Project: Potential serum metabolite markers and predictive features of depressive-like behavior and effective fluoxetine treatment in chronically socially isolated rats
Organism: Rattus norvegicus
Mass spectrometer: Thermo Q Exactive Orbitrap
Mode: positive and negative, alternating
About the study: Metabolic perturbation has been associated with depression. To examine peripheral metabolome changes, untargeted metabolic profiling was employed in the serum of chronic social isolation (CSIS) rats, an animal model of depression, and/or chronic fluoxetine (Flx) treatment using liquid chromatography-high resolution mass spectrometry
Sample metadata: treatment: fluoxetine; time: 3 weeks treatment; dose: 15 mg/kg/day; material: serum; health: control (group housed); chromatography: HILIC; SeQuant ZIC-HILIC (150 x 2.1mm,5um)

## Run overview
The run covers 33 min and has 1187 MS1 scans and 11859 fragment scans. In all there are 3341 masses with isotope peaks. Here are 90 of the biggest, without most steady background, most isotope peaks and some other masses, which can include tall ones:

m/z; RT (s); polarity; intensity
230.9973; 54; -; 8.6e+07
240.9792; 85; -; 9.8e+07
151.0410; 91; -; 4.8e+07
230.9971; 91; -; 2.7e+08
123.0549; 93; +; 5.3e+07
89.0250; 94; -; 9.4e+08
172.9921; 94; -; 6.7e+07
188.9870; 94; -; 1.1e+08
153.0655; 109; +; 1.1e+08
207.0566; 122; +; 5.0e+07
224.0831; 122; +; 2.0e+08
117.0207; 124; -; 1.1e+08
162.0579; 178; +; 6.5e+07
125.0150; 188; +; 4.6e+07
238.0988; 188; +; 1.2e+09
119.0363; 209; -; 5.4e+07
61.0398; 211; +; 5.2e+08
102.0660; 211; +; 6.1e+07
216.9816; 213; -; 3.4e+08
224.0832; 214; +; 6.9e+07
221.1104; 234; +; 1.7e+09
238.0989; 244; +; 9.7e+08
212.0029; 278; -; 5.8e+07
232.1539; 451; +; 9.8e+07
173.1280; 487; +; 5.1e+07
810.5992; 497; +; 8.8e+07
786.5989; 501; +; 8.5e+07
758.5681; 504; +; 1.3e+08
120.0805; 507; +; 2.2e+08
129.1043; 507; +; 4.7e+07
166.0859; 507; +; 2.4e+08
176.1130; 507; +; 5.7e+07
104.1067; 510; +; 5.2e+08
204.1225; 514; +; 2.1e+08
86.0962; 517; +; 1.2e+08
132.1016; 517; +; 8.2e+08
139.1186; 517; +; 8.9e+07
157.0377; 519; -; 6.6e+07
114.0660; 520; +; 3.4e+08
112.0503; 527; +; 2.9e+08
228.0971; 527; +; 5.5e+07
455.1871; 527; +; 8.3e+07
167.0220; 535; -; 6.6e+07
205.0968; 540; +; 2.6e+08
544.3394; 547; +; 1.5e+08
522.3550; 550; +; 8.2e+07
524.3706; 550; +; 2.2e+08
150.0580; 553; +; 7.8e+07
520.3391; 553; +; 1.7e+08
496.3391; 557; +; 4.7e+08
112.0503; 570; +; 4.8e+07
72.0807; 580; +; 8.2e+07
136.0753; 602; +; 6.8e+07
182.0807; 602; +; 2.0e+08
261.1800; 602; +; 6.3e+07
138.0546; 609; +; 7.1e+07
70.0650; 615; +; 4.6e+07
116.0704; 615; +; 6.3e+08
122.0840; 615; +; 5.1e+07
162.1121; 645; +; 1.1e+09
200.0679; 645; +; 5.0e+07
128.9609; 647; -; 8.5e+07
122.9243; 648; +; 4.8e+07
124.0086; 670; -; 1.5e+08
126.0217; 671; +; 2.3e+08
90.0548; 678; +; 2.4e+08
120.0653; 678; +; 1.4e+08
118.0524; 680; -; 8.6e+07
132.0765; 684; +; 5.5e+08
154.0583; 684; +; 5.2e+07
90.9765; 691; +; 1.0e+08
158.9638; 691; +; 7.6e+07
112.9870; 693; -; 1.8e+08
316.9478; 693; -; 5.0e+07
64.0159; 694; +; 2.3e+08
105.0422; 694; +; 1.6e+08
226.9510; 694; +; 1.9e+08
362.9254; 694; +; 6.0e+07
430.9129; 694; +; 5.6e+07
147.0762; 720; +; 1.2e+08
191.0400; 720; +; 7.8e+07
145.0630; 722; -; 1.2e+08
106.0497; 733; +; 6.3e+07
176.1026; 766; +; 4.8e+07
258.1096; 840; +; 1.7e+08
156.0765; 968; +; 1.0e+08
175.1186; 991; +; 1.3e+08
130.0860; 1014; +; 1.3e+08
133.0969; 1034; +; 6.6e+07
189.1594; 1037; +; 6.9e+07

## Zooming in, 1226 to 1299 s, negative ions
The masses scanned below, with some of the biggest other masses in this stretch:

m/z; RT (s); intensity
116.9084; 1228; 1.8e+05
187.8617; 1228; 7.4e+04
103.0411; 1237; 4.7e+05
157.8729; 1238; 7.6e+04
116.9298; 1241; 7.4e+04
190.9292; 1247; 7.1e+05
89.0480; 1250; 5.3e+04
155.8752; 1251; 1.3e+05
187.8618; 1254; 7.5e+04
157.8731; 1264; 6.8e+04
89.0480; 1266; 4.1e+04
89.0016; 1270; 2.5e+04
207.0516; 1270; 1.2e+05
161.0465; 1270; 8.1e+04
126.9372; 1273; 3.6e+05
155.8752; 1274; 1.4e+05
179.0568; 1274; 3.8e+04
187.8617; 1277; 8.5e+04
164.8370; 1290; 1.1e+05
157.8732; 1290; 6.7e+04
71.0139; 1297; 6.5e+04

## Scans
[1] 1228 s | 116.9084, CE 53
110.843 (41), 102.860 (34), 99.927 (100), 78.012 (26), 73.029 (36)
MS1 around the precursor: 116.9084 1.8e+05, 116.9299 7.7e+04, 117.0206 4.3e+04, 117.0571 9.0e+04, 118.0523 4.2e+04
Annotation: Reads as inorganic or metal-containing ion. The spectrum may be mixed.

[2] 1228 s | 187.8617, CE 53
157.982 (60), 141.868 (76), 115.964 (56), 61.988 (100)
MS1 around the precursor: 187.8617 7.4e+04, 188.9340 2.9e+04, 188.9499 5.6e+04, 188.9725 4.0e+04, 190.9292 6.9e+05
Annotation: Reads as inorganic or metal-containing ion.

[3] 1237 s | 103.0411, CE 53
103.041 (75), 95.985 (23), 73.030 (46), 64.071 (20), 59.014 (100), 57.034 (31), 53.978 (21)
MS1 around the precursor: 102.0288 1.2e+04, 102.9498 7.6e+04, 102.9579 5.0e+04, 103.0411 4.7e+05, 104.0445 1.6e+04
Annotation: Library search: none. No formula scored well.

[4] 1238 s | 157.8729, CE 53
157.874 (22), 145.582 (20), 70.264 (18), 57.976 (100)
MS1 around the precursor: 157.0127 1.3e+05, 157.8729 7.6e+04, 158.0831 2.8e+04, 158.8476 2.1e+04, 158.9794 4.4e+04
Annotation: Reads as inorganic or metal-containing ion. This scan alone may not settle the call.

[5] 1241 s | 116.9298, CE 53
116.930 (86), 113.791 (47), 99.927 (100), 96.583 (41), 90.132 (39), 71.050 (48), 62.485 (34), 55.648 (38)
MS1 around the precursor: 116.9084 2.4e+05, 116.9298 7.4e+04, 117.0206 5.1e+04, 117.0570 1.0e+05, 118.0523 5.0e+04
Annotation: Reads as inorganic or metal-containing ion. This scan alone may not settle the call. The spectrum may be mixed.

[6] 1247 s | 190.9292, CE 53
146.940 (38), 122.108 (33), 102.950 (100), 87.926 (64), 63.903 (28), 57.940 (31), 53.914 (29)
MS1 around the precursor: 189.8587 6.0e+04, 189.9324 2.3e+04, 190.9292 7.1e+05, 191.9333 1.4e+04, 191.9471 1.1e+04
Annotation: Reads as inorganic or metal-containing ion. This scan alone may not settle the call.

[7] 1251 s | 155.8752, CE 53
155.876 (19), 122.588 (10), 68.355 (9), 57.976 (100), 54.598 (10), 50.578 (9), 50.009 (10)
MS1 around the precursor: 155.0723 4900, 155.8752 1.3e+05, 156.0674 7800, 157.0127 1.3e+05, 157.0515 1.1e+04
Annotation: Reads as inorganic or metal-containing ion. This scan alone may not settle the call.

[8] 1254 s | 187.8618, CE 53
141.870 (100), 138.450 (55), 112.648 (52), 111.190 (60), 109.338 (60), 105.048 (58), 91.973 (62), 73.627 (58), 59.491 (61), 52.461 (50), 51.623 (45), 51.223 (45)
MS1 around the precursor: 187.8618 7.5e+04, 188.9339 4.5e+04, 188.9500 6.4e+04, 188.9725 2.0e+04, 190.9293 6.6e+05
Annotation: Reads as inorganic or metal-containing ion. This scan alone may not settle the call.

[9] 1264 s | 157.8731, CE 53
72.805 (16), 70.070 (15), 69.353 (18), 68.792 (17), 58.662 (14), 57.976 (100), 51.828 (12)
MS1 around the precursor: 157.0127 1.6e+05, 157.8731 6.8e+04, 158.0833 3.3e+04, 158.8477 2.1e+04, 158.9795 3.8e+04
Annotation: Reads as inorganic or metal-containing ion. This scan alone may not settle the call.

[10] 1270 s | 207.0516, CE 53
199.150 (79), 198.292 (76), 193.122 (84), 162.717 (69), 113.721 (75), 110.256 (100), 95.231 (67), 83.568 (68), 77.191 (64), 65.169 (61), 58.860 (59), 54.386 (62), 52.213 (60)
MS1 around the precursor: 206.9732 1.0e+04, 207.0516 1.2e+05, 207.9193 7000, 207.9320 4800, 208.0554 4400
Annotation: Tentative composition C8H7N4O3-. This ion alone may not settle the call. Some main peaks are unassigned, so the spectrum may be mixed.

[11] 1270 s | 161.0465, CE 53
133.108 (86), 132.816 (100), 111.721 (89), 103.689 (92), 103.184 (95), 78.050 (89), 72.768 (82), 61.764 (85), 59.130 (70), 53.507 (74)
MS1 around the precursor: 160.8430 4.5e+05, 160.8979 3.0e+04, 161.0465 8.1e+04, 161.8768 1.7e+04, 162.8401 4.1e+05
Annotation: Tentative composition C7H5N4O-. This scan alone may not settle the call. Some main peaks are unassigned, so the spectrum may be mixed. The spectrum may be mixed.

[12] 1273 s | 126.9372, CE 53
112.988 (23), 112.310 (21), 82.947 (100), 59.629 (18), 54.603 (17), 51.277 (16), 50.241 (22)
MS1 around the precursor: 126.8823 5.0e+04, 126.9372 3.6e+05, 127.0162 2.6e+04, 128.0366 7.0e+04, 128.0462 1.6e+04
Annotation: Reads as inorganic or metal-containing ion. This scan alone may not settle the call.

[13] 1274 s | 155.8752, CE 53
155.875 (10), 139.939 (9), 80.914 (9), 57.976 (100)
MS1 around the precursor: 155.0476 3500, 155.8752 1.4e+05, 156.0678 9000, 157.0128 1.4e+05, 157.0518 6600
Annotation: Reads as inorganic or metal-containing ion. This scan alone may not settle the call.

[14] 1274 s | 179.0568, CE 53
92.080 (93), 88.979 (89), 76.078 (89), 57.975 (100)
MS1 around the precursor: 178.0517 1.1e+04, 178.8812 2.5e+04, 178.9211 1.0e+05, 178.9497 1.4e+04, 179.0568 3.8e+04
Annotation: Tentative composition C7H7N4O2-. Some main peaks are unassigned, so the spectrum may be mixed. The spectrum may be mixed.

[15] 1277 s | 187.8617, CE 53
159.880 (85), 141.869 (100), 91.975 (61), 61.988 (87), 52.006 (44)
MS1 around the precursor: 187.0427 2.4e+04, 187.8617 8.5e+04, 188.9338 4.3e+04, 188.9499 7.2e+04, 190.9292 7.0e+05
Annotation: Reads as inorganic or metal-containing ion.

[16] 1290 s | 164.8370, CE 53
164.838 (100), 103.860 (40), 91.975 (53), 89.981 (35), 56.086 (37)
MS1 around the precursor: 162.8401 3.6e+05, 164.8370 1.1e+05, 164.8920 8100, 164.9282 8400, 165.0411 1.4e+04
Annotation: Reads as inorganic or metal-containing ion.

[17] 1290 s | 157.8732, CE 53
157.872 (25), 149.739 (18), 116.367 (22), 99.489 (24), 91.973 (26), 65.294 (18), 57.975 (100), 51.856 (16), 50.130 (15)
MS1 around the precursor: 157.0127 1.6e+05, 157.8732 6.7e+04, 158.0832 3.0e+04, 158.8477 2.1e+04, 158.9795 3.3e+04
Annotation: Reads as inorganic or metal-containing ion. This scan alone may not settle the call.

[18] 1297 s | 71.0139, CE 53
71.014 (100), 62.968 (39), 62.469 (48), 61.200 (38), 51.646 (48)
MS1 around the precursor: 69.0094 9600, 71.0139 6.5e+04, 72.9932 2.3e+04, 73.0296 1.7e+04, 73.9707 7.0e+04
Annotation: Tentative composition C3H3O2-. This ion alone may not settle the call. Some main peaks are unassigned, so the spectrum may be mixed.

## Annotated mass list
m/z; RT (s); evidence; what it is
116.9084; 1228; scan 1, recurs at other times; probably an inorganic or metal-containing ion (perhaps background, or a peak's tail)
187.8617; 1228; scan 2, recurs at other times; probably an inorganic or metal-containing ion (perhaps background, or a peak's tail)
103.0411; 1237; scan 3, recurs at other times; no label (perhaps background, or a peak's tail)
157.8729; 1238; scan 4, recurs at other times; probably an inorganic or metal-containing ion (perhaps background, or a peak's tail)
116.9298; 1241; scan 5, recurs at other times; probably an inorganic or metal-containing ion (perhaps background, or a peak's tail)
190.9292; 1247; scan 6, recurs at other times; probably an inorganic or metal-containing ion (perhaps background, or a peak's tail)
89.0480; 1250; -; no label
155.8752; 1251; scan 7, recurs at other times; probably an inorganic or metal-containing ion (perhaps background, or a peak's tail)
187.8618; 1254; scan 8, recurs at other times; probably an inorganic or metal-containing ion (perhaps background, or a peak's tail)
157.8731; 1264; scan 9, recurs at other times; probably an inorganic or metal-containing ion (perhaps background, or a peak's tail)
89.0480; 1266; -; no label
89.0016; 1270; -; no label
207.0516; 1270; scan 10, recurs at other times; tentatively C8H7N4O3- (the spectrum may be mixed) (perhaps background, or a peak's tail)
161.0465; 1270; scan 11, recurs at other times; tentatively C7H5N4O- (the spectrum may be mixed) (perhaps background, or a peak's tail)
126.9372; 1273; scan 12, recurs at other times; probably an inorganic or metal-containing ion (perhaps background, or a peak's tail)
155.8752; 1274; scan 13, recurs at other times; probably an inorganic or metal-containing ion (perhaps background, or a peak's tail)
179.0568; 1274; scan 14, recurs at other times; tentatively C7H7N4O2- (the spectrum may be mixed) (perhaps background, or a peak's tail)
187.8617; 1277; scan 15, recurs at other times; probably an inorganic or metal-containing ion (perhaps background, or a peak's tail)
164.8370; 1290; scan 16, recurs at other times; probably an inorganic or metal-containing ion (perhaps background, or a peak's tail)
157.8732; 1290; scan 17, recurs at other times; probably an inorganic or metal-containing ion (perhaps background, or a peak's tail)
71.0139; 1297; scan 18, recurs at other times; tentatively C3H3O2- (the spectrum may be mixed) (perhaps background, or a peak's tail)